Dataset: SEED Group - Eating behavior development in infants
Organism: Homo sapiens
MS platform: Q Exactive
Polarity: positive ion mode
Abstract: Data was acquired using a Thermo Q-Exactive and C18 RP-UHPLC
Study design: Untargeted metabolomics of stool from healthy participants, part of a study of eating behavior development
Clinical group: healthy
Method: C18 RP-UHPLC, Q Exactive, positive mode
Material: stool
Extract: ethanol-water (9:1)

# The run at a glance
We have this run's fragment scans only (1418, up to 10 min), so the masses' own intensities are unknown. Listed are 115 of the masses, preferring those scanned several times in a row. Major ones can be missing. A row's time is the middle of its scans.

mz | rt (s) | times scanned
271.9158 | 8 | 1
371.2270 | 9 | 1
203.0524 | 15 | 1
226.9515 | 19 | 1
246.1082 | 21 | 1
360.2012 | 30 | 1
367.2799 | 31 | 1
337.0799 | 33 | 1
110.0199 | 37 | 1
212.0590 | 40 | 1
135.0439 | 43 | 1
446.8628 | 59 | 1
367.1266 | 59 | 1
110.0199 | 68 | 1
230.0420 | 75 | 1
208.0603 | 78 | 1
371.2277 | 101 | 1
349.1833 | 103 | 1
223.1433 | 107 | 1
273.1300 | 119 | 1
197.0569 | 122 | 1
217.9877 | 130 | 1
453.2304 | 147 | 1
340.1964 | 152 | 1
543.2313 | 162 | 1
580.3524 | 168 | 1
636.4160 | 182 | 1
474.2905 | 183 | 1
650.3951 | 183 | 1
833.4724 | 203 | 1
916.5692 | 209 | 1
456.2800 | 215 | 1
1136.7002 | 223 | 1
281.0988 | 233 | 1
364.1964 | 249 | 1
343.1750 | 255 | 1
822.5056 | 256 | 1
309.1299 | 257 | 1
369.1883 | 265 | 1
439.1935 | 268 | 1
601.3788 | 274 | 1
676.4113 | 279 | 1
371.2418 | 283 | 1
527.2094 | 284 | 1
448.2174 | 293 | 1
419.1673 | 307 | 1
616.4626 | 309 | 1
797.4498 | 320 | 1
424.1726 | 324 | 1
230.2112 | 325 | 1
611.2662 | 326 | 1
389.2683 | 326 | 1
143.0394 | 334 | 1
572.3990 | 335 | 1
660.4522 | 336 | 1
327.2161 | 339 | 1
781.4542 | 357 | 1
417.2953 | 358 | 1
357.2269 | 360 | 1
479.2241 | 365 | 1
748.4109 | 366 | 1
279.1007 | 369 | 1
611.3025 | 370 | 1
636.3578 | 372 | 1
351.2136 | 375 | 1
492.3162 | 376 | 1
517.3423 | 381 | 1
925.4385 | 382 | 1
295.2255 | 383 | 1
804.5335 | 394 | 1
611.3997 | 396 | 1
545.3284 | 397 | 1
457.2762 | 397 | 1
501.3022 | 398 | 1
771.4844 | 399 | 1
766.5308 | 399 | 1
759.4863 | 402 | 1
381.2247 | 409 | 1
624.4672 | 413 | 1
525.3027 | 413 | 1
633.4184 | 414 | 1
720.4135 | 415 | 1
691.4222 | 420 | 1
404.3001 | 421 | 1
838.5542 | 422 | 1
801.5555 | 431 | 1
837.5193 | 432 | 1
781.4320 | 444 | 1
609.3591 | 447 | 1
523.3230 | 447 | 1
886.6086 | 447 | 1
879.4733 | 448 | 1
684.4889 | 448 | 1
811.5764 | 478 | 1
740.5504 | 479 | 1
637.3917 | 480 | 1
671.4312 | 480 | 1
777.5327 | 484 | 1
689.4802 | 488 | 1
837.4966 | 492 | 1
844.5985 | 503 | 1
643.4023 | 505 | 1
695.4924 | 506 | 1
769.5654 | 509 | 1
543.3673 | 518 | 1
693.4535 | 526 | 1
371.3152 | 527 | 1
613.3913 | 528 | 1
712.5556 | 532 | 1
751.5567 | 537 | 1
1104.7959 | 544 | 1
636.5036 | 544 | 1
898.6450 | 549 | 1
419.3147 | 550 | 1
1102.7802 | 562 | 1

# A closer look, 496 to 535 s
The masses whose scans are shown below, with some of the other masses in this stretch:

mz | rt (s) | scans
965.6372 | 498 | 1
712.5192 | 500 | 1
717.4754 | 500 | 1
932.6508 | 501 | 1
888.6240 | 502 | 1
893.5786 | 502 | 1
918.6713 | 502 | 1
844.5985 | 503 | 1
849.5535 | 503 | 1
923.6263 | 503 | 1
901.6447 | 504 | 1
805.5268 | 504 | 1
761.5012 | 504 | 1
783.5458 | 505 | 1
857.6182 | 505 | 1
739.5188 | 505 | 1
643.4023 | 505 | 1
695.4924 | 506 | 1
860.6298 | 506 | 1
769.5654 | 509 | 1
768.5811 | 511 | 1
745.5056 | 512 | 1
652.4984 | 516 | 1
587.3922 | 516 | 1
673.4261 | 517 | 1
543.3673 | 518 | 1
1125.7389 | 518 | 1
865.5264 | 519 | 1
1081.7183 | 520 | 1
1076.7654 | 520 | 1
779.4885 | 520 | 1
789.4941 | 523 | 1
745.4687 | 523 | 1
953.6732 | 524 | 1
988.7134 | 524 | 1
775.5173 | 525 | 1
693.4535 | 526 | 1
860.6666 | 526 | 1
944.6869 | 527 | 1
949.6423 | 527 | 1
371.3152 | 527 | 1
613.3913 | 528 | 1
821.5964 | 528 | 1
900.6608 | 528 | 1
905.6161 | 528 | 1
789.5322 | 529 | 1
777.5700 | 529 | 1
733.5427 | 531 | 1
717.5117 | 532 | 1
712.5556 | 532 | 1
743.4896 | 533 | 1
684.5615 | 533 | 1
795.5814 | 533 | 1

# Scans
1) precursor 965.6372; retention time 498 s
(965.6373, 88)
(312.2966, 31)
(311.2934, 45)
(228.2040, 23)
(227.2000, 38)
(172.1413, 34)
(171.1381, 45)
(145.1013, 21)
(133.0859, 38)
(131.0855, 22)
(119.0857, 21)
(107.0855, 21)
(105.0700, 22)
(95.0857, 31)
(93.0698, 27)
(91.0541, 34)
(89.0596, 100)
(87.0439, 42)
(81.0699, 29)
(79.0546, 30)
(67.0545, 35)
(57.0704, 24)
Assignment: Fragments with one fitting formula: 171.1381 C10H19O2+, 145.1013 C11H13+, 131.0855 C10H11+, 119.0857 C9H11+, 107.0855 C8H11+, 105.0700 C8H9+, 95.0857 C7H11+, 93.0698 C7H9+, 91.0541 C7H7+, 89.0596 C4H9O2+, 87.0439 C4H7O2+, 81.0699 C6H9+, 79.0546 C6H7+, 67.0545 C5H7+. Often a marker: 91.0541 (benzyl or tropylium), 89.0596 (polyethylene glycol unit); isomers are possible.

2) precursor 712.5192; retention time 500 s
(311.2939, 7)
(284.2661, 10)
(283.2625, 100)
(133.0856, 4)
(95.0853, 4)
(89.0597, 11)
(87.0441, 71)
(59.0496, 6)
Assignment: [M+NH4]+ of C36H70O12; a weak lead is CCCCCCCCCCCCCCCC(=O)OCCOCCOCCOCCOCCOCCOCCOCCOCCOC(C)=O or something close to it. Class: Fatty Acyls.
Chance of each structure for C36H70O12 [M+NH4]+: CCCCCCCCCCCCCCCC(=O)OCCOCCOCCOCCOCCOCCOCCOCCOCCOC(C)=O (0.39); CCCCCCCCCCCCCCCC(=O)OCCOCCOCCOCCOCCOCCOCCOCCOCCC(=O)OC (0.07); none of these (0.54)
Annotated peaks: 59.0496: C3H7O+; 87.0441: C4H7O2+; 89.0597: C4H9O2+; 95.0853: C7H11+; 283.2625: C18H35O2+; 311.2939: C20H39O2+

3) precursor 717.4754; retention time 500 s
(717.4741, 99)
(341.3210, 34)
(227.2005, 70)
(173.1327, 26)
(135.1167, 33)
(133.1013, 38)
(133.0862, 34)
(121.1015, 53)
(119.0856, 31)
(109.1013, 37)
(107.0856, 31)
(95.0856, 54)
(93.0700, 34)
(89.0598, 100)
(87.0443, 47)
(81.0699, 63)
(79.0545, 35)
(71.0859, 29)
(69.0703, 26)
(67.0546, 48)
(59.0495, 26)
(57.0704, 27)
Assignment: Elutes with scan 2, and the two masses fit one molecule, C36H70O12, as [M+NH4]+ there and [M+Na]+ here. So this ion is probably C36H70NaO12+.
Chance of each structure for C36H70O12 [M+Na]+: CCCCCCCCCCCCCCCCCC(=O)OCCOCCOCCOCCOCCOCCOCCOCCOCC(=O)O (0.35); none of these (0.65)
Annotated peaks: 57.0704: C4H9+; 59.0495: C3H7O+; 67.0546: C5H7+; 69.0703: C5H9+; 71.0859: C5H11+; 79.0545: C6H7+; 81.0699: C6H9+; 87.0443: C4H7O2+; 89.0598: C4H9O2+; 93.0700: C7H9+; 95.0856: C7H11+; 107.0856: C8H11+; 109.1013: C8H13+; 119.0856: C9H11+; 121.1015: C9H13+; 135.1167: C10H15+; 173.1327: C13H17+; 227.2005: C14H27O2+; 341.3210: C25H41+; 717.4741: C36H70NaO12+ precursor

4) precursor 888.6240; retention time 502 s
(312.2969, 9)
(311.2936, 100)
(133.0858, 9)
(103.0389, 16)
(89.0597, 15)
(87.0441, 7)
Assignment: [M+NH4]+ of C44H86O16; a weak lead is CCCCCCCCCCCCCCCCCC(=O)OCCOCCOCCOCCOCCOCCOCCOCCOCCOCCOCCOCCOCC(=O)O or something close to it. Class: Carboxylic acids and derivatives.
Annotated peaks: 87.0441: C4H7O2+; 89.0597: C4H9O2+; 103.0389: C4H7O3+; 311.2936: C20H39O2+

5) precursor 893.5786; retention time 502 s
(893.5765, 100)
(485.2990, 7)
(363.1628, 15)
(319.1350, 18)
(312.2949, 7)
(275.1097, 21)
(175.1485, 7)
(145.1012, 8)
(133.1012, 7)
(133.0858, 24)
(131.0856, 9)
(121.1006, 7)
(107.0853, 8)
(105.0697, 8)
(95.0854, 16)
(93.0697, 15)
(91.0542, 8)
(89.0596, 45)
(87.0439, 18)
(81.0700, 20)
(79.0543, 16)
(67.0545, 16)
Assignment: Comes out with scan 4, and together they fit one molecule, C44H86O16, as [M+NH4]+ there and [M+Na]+ here. [M+Na]+ of C44H86O16; a weak lead is CCCCCCCCCCCCCCCCCC(=O)OCCOCCOCCOCCOCCOCCOCCOCCOCCOCCOCCOCCOCC(=O)O or something close to it. Class: Carboxylic acids and derivatives. This ion alone may not settle the call.
Annotated peaks: 67.0545: C5H7+; 79.0543: C6H7+; 81.0700: C6H9+; 87.0439: C4H7O2+; 89.0596: C4H9O2+; 91.0542: C7H7+; 93.0697: C7H9+; 95.0854: C7H11+; 105.0697: C8H9+; 107.0853: C8H11+; 121.1006: C9H13+; 131.0856: C10H11+; 145.1012: C11H13+; 175.1485: C13H19+; 275.1097: C10H20NaO7+; 363.1628: C14H28NaO9+; 893.5765: C44H86NaO16+ precursor

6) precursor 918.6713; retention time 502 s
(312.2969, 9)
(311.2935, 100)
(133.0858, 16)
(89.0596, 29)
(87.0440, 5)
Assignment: Likely CCCCCCCCCCCCCCCCCC(=O)OCCOCCOCCOCCOCCOCCOCCOCCOCCOCCOCCOCCOCCOCCO or a close isomer (C46H92O16, [M+NH4]+). Class: Fatty Acyls.
Annotated peaks: 87.0440: C4H7O2+; 89.0596: C4H9O2+; 311.2935: C20H39O2+

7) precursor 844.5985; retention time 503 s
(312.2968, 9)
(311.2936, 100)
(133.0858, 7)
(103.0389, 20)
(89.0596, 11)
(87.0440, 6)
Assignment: [M+NH4]+ of C42H82O15; a weak lead is CCCCCCCCCCCCCCCCCC(=O)OCCOCCOCCOCCOCCOCCOCCOCCOCCOCCOCCOCC(=O)O or something close to it. Class: Carboxylic acids and derivatives.
Annotated peaks: 87.0440: C4H7O2+; 89.0596: C4H9O2+; 103.0389: C4H7O3+; 311.2936: C20H39O2+

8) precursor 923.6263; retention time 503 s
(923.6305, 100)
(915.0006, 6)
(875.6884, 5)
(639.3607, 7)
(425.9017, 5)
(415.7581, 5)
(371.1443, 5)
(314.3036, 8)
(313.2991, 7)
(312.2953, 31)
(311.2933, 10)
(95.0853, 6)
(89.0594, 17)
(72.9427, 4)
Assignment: Appears at about the same time as scan 6, and together they fit one molecule, C46H92O16, as [M+NH4]+ there and [M+Na]+ here. The ion is then C46H92NaO16+.

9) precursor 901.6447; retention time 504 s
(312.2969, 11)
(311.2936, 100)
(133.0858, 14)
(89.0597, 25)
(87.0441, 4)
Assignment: Appears at about the same time as scan 6, and the two masses fit one molecule, C46H92O16, as [M+NH4]+ there and [M+H]+ here. So this ion is probably C46H93O16+.
Chance of each structure for C46H92O16 [M+H]+: CCCCCCCCCCCCCCCCCC(=O)OCCOCCOCCOCCOCCOCCOCCOCCOCCOCCOCCOCCOCCOCCO (0.49); none of these (0.51)
Annotated peaks: 87.0441: C4H7O2+; 89.0597: C4H9O2+; 311.2936: C20H39O2+

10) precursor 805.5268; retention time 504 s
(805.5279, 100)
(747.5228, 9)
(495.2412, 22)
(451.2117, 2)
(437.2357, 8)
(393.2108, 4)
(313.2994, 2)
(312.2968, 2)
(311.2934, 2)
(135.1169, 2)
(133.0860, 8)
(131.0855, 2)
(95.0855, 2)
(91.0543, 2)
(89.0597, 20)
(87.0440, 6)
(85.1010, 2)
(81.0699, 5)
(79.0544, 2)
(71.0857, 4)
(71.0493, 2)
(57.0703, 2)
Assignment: [M+Na]+ of C40H78O14; a weak lead is CCCCCCCCCCCCCCCCCC(=O)OCCOCCOCCOCCOCCOCCOCCOCCOCCOCCOCC(=O)O or something close to it.
Annotated peaks: 57.0703: C4H9+; 71.0493: C4H7O+; 71.0857: C5H11+; 79.0544: C6H7+; 81.0699: C6H9+; 85.1010: C6H13+; 87.0440: C4H7O2+; 89.0597: C4H9O2+; 91.0543: C7H7+; 95.0855: C7H11+; 131.0855: C10H11+; 135.1169: C10H15+; 311.2934: C20H39O2+; 393.2108: C18H33O9+; 437.2357: C18H38NaO10+; 495.2412: C20H40NaO12+; 805.5279: C40H78NaO14+ precursor

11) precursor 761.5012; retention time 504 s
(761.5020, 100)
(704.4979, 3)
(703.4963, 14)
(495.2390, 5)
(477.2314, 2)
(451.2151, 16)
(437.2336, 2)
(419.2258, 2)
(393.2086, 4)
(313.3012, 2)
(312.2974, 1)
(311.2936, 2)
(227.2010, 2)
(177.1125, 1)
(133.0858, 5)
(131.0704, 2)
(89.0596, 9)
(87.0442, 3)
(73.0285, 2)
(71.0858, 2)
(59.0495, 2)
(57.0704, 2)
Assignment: Likely CCCCCCCCCCCCCCCCCC(=O)OCCOCCOCCOCCOCCOCCOCCOCCOCCOCC(=O)O or a close isomer (C38H74O13, [M+Na]+).
Annotated peaks: 57.0704: C4H9+; 59.0495: C3H7O+; 71.0858: C5H11+; 73.0285: C3H5O2+; 87.0442: C4H7O2+; 89.0596: C4H9O2+; 131.0704: C6H11O3+; 177.1125: C8H17O4+; 227.2010: C14H27O2+; 311.2936: C20H39O2+; 393.2086: C16H34NaO9+; 419.2258: C18H36NaO9+; 451.2151: C18H36NaO11+; 477.2314: C20H38NaO11+; 703.4963: C36H72NaO11+; 761.5020: C38H74NaO13+ precursor

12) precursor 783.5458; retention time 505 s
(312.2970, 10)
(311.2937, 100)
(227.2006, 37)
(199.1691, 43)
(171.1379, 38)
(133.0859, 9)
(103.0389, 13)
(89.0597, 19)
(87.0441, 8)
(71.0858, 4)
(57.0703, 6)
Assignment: Elutes with scan 10, and the two masses fit one molecule, C40H78O14, as [M+Na]+ there and [M+H]+ here. [M+H]+ of C40H78O14; a weak lead is CCCCCCCCCCCCCCCCCC(=O)OCCOCCOCCOCCOCCOCCOCCOCCOCCOCCOCC(=O)O or something close to it.
Annotated peaks: 57.0703: C4H9+; 71.0858: C5H11+; 87.0441: C4H7O2+; 89.0597: C4H9O2+; 103.0389: C4H7O3+; 171.1379: C10H19O2+; 199.1691: C12H23O2+; 227.2006: C14H27O2+; 311.2937: C20H39O2+

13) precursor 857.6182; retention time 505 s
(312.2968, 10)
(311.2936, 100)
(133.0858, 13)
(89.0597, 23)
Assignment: Ion formula probably C44H89O15+.
Annotated peaks: 89.0597: C4H9O2+; 311.2936: C20H39O2+

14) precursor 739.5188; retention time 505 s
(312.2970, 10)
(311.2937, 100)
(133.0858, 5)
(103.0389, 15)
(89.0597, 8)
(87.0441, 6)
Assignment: Comes out with scan 11, and together they fit one molecule, C38H74O13, as [M+Na]+ there and [M+H]+ here. Likely CCCCCCCCCCCCCCCCCC(=O)OCCOCCOCCOCCOCCOCCOCCOCCOCCOCC(=O)O or a close isomer (C38H74O13, [M+H]+). Class: Carboxylic acids and derivatives.
Annotated peaks: 87.0441: C4H7O2+; 89.0597: C4H9O2+; 103.0389: C4H7O3+; 311.2937: C20H39O2+

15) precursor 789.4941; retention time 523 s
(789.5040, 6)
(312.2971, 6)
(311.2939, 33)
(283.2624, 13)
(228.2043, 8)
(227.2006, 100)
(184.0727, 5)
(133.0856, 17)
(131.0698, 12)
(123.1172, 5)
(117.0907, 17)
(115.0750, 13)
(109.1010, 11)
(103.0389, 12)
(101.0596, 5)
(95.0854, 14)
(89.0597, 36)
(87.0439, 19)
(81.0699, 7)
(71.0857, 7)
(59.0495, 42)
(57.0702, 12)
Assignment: Fragments with one fitting formula: 131.0698 C6H11O3+, 123.1172 C9H15+, 117.0907 C6H13O2+, 115.0750 C6H11O2+, 109.1010 C8H13+, 103.0389 C4H7O3+, 101.0596 C5H9O2+, 95.0854 C7H11+, 89.0597 C4H9O2+, 87.0439 C4H7O2+, 81.0699 C6H9+, 71.0857 C5H11+, 59.0495 C3H7O+, 57.0702 C4H9+. Often a marker: 89.0597 (polyethylene glycol unit); isomers are possible.

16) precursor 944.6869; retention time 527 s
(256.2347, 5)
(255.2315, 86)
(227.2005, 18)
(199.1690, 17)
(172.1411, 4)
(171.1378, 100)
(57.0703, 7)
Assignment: Likely formula C48H94O16 ([M+NH4]+, ion C48H98NO16+).
Chance of each structure for C48H94O16 [M+NH4]+: CCCCCCCCCCCCCC(=O)OCCOCCOCCOCCOCCOCCOCCOCCOCCOCCOCCOCCOCCOC(=O)CCCCCCC (in silico) (0.11); CCCCCCCCCCCC(=O)OCCOCCOCCOCCOCCOCCOCCOCCOCCOCCOCCOCCOCCOC(=O)CCCCCCCCC (in silico) (0.10); none of these (0.79)
Annotated peaks: 57.0703: C4H9+; 171.1378: C10H19O2+; 199.1690: C12H23O2+; 227.2005: C14H27O2+; 255.2315: C16H31O2+

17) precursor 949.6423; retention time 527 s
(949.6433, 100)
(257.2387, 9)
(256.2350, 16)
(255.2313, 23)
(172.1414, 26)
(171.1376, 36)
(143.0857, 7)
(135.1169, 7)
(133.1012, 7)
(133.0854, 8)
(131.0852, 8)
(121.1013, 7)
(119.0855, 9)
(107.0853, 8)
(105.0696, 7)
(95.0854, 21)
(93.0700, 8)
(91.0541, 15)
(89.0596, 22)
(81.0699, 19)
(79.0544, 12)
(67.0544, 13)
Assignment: Comes out with scan 16, and together they fit one molecule, C48H94O16, as [M+NH4]+ there and [M+Na]+ here. So this ion is probably C48H94NaO16+.
Annotated peaks: 67.0544: C5H7+; 79.0544: C6H7+; 81.0699: C6H9+; 89.0596: C4H9O2+; 91.0541: C7H7+; 93.0700: C7H9+; 95.0854: C7H11+; 105.0696: C8H9+; 107.0853: C8H11+; 119.0855: C9H11+; 121.1013: C9H13+; 131.0852: C10H11+; 135.1169: C10H15+; 143.0857: C11H11+; 171.1376: C10H19O2+; 255.2313: C16H31O2+; 949.6433: C48H94NaO16+ precursor

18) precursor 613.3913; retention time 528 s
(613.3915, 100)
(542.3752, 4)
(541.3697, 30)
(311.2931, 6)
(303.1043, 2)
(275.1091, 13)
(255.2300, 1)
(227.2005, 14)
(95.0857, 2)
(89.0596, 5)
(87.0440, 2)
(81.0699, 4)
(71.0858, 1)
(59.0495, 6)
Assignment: Likely formula C31H58O10 ([M+Na]+, ion C31H58NaO10+).
Annotated peaks: 59.0495: C3H7O+; 71.0858: C5H11+; 81.0699: C6H9+; 87.0440: C4H7O2+; 89.0596: C4H9O2+; 95.0857: C7H11+; 227.2005: C14H27O2+; 275.1091: C10H20NaO7+; 303.1043: C11H20NaO8+; 541.3697: C28H54NaO8+; 613.3915: C31H58NaO10+ precursor

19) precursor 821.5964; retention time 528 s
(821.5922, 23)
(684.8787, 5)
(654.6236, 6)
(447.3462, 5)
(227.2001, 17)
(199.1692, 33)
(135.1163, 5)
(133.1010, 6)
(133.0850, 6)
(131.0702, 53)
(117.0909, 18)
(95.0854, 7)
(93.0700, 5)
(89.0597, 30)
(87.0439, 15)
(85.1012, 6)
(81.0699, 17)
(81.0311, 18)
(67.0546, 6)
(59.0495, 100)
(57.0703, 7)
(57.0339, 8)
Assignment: Likely formula C42H86O13 ([M+Na]+, ion C42H86NaO13+). This ion alone may not settle the call.
Annotated peaks: 57.0339: C3H5O+; 57.0703: C4H9+; 59.0495: C3H7O+; 67.0546: C5H7+; 81.0311: C3H6NaO+; 81.0699: C6H9+; 85.1012: C6H13+; 87.0439: C4H7O2+; 89.0597: C4H9O2+; 93.0700: C7H9+; 95.0854: C7H11+; 117.0909: C6H13O2+; 131.0702: C6H11O3+; 135.1163: C10H15+; 199.1692: C12H23O2+; 227.2001: C14H27O2+; 447.3462: C28H47O4+; 821.5922: C42H86NaO13+ precursor

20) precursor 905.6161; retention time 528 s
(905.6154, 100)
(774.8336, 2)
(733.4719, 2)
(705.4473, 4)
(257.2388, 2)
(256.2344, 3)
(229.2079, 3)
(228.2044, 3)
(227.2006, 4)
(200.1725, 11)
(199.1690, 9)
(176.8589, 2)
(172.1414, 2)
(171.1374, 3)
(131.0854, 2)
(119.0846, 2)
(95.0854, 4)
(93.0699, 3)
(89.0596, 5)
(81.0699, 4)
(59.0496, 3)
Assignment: Ion formula probably C46H90NaO15+.
Chance of each structure for C46H90O15 [M+Na]+: CCCCCCCCCCCC(=O)OCCOCCOCCOCCOCCOCCOCCOCCOCCOCCOCCOCCOC(=O)CCCCCCCCC (0.52); none of these (0.48)
Annotated peaks: 59.0496: C3H7O+; 81.0699: C6H9+; 89.0596: C4H9O2+; 93.0699: C7H9+; 95.0854: C7H11+; 119.0846: C9H11+; 131.0854: C10H11+; 171.1374: C10H19O2+; 199.1690: C12H23O2+; 227.2006: C14H27O2+; 733.4719: C36H70NaO13+; 905.6154: C46H90NaO15+ precursor

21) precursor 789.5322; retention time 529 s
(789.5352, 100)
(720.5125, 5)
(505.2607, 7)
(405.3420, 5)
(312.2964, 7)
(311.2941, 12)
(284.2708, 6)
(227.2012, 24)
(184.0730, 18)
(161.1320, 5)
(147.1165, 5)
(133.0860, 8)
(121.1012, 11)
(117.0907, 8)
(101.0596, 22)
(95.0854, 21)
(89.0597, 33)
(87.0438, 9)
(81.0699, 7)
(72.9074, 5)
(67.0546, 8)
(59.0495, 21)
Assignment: Fragments with one fitting formula: 161.1320 C12H17+, 147.1165 C11H15+, 121.1012 C9H13+, 117.0907 C6H13O2+, 101.0596 C5H9O2+, 95.0854 C7H11+, 89.0597 C4H9O2+, 87.0438 C4H7O2+, 81.0699 C6H9+, 67.0546 C5H7+, 59.0495 C3H7O+. Often a marker: 89.0597 (polyethylene glycol unit); isomers are possible.

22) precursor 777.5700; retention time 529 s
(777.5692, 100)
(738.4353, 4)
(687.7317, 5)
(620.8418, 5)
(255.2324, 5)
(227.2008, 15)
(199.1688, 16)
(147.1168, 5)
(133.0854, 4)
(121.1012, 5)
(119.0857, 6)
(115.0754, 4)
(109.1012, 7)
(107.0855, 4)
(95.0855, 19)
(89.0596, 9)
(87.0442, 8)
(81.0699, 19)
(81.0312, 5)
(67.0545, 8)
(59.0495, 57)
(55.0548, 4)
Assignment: Likely formula C40H82O12 ([M+Na]+, ion C40H82NaO12+). This ion alone may not settle the call.
Annotated peaks: 55.0548: C4H7+; 59.0495: C3H7O+; 67.0545: C5H7+; 81.0312: C3H6NaO+; 81.0699: C6H9+; 87.0442: C4H7O2+; 89.0596: C4H9O2+; 95.0855: C7H11+; 107.0855: C8H11+; 109.1012: C8H13+; 115.0754: C6H11O2+; 119.0857: C9H11+; 121.1012: C9H13+; 147.1168: C11H15+; 199.1688: C12H23O2+; 227.2008: C14H27O2+; 255.2324: C16H31O2+; 777.5692: C40H82NaO12+ precursor

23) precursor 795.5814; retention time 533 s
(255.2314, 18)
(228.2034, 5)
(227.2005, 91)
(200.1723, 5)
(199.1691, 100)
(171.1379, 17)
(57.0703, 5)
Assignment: [M+H]+ of C42H82O13; a weak lead is CCCCCCCCCCCC(=O)OCCOCCOCCOCCOCCOCCOCCOCCOCCOCCOC(=O)CCCCCCCCC or something close to it.
Annotated peaks: 57.0703: C4H9+; 171.1379: C10H19O2+; 199.1691: C12H23O2+; 227.2005: C14H27O2+; 255.2314: C16H31O2+

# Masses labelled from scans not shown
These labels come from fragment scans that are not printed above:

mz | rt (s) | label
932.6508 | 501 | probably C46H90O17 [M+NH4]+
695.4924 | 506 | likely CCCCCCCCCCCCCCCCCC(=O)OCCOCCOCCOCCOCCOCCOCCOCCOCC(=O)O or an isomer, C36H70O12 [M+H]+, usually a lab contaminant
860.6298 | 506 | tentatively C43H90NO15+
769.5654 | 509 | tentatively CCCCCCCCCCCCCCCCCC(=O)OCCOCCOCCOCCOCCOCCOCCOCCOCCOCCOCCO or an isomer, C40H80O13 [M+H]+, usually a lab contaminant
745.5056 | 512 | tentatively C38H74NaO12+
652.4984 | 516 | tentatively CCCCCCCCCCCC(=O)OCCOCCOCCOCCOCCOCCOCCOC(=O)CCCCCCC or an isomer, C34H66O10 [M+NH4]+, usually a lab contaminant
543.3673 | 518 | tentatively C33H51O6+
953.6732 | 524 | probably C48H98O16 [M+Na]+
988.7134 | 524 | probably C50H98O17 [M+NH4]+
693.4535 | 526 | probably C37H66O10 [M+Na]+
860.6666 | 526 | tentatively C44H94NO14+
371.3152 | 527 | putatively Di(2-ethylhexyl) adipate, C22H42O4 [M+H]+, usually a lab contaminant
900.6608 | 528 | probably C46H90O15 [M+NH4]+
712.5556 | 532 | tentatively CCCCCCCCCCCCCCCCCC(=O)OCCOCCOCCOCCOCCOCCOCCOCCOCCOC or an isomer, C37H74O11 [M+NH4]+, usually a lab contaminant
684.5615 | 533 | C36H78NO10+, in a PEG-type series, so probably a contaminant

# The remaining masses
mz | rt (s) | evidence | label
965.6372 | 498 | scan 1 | not assigned
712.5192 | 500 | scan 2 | tentatively CCCCCCCCCCCCCCCC(=O)OCCOCCOCCOCCOCCOCCOCCOCCOCCOC(C)=O or an isomer, C36H70O12 [M+NH4]+, usually a lab contaminant
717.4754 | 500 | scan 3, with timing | probably [M+Na]+ of the molecule that gives 712.5192 (C36H70O12), usually a lab contaminant
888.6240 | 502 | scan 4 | tentatively CCCCCCCCCCCCCCCCCC(=O)OCCOCCOCCOCCOCCOCCOCCOCCOCCOCCOCCOCCOCC(=O)O or an isomer, C44H86O16 [M+NH4]+, usually a lab contaminant
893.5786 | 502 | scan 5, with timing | probably [M+Na]+ of the molecule that gives 888.6240 (C44H86O16), usually a lab contaminant
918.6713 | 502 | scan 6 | likely CCCCCCCCCCCCCCCCCC(=O)OCCOCCOCCOCCOCCOCCOCCOCCOCCOCCOCCOCCOCCOCCO or an isomer, C46H92O16 [M+NH4]+, usually a lab contaminant
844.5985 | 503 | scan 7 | tentatively CCCCCCCCCCCCCCCCCC(=O)OCCOCCOCCOCCOCCOCCOCCOCCOCCOCCOCCOCC(=O)O or an isomer, C42H82O15 [M+NH4]+, usually a lab contaminant
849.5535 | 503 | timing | probably [M+Na]+ of the molecule that gives 844.5985 (C42H82O15), usually a lab contaminant
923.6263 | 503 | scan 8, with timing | probably [M+Na]+ of the molecule that gives 918.6713 (C46H92O16), usually a lab contaminant
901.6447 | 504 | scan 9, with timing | probably [M+H]+ of the molecule that gives 918.6713 (C46H92O16), usually a lab contaminant
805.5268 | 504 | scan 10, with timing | probably [M+Na]+ of the molecule that gives 783.5458 (C40H78O14), usually a lab contaminant
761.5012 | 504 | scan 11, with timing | probably [M+Na]+ of the molecule that gives 739.5188 (C38H74O13), usually a lab contaminant
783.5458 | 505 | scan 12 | tentatively CCCCCCCCCCCCCCCCCC(=O)OCCOCCOCCOCCOCCOCCOCCOCCOCCOCCOCC(=O)O or an isomer, C40H78O14 [M+H]+, usually a lab contaminant
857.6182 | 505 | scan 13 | tentatively C44H89O15+
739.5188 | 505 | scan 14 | likely CCCCCCCCCCCCCCCCCC(=O)OCCOCCOCCOCCOCCOCCOCCOCCOCCOCC(=O)O or an isomer, C38H74O13 [M+H]+, usually a lab contaminant
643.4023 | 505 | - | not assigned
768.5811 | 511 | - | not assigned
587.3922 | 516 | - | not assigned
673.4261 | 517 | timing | probably [M+K]+ of the molecule that gives 652.4984 (C34H66O10), usually a lab contaminant
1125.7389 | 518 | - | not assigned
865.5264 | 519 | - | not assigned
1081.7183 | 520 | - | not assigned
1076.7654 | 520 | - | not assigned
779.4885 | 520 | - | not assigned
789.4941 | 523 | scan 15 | not assigned
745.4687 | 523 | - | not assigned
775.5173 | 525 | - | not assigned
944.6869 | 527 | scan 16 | probably C48H94O16 [M+NH4]+
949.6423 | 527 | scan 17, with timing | probably [M+Na]+ of the molecule that gives 944.6869 (C48H94O16)
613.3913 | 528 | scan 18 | probably C31H58O10 [M+Na]+
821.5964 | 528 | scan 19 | probably C42H86O13 [M+Na]+
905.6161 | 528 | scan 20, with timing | probably [M+Na]+ of the molecule that gives 900.6608 (C46H90O15)
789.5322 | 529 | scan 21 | not assigned
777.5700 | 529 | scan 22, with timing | probably C40H82O12 [M+Na]+, though it may just be [M+H-H2O]+ of the molecule that gives 795.5814 (C42H82O13), usually a lab contaminant
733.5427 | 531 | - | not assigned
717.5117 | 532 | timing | probably [M+Na]+ of the molecule that gives 712.5556 (C37H74O11), usually a lab contaminant
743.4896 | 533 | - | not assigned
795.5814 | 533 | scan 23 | tentatively CCCCCCCCCCCC(=O)OCCOCCOCCOCCOCCOCCOCCOCCOCCOCCOC(=O)CCCCCCCCC or an isomer, C42H82O13 [M+H]+, usually a lab contaminant

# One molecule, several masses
- At 500 s, 2 masses probably come from one molecule, tentatively CCCCCCCCCCCCCCCC(=O)OCCOCCOCCOCCOCCOCCOCCOCCOCCOC(C)=O or an isomer (C36H70O12), usually a lab contaminant: 712.5192 [M+NH4]+ and 717.4754 [M+Na]+.
- At 502 s, 2 masses probably come from one molecule, tentatively CCCCCCCCCCCCCCCCCC(=O)OCCOCCOCCOCCOCCOCCOCCOCCOCCOCCOCCOCCOCC(=O)O or an isomer (C44H86O16), usually a lab contaminant: 888.6240 [M+NH4]+ and 893.5786 [M+Na]+.
- At 502 s, 3 masses probably come from one molecule, likely CCCCCCCCCCCCCCCCCC(=O)OCCOCCOCCOCCOCCOCCOCCOCCOCCOCCOCCOCCOCCOCCO or an isomer (C46H92O16), usually a lab contaminant: 918.6713 [M+NH4]+, 901.6447 [M+H]+ and 923.6263 [M+Na]+.
- At 503 s, 2 masses probably come from one molecule, tentatively CCCCCCCCCCCCCCCCCC(=O)OCCOCCOCCOCCOCCOCCOCCOCCOCCOCCOCCOCC(=O)O or an isomer (C42H82O15), usually a lab contaminant: 844.5985 [M+NH4]+ and 849.5535 [M+Na]+.
- At 505 s, 2 masses probably come from one molecule, tentatively CCCCCCCCCCCCCCCCCC(=O)OCCOCCOCCOCCOCCOCCOCCOCCOCCOCCOCC(=O)O or an isomer (C40H78O14), usually a lab contaminant: 783.5458 [M+H]+ and 805.5268 [M+Na]+.
- At 505 s, 2 masses probably come from one molecule, likely CCCCCCCCCCCCCCCCCC(=O)OCCOCCOCCOCCOCCOCCOCCOCCOCCOCC(=O)O or an isomer (C38H74O13), usually a lab contaminant: 739.5188 [M+H]+ and 761.5012 [M+Na]+.
- At 516 s, 2 masses probably come from one molecule, tentatively CCCCCCCCCCCC(=O)OCCOCCOCCOCCOCCOCCOCCOC(=O)CCCCCCC or an isomer (C34H66O10), usually a lab contaminant: 652.4984 [M+NH4]+ and 673.4261 [M+K]+.
- At 527 s, 2 masses probably come from one molecule, C48H94O16: 944.6869 [M+NH4]+ and 949.6423 [M+Na]+.
- At 528 s, 2 masses probably come from one molecule, C46H90O15: 900.6608 [M+NH4]+ and 905.6161 [M+Na]+.
- At 532 s, 2 masses probably come from one molecule, tentatively CCCCCCCCCCCCCCCCCC(=O)OCCOCCOCCOCCOCCOCCOCCOCCOCCOC or an isomer (C37H74O11), usually a lab contaminant: 712.5556 [M+NH4]+ and 717.5117 [M+Na]+.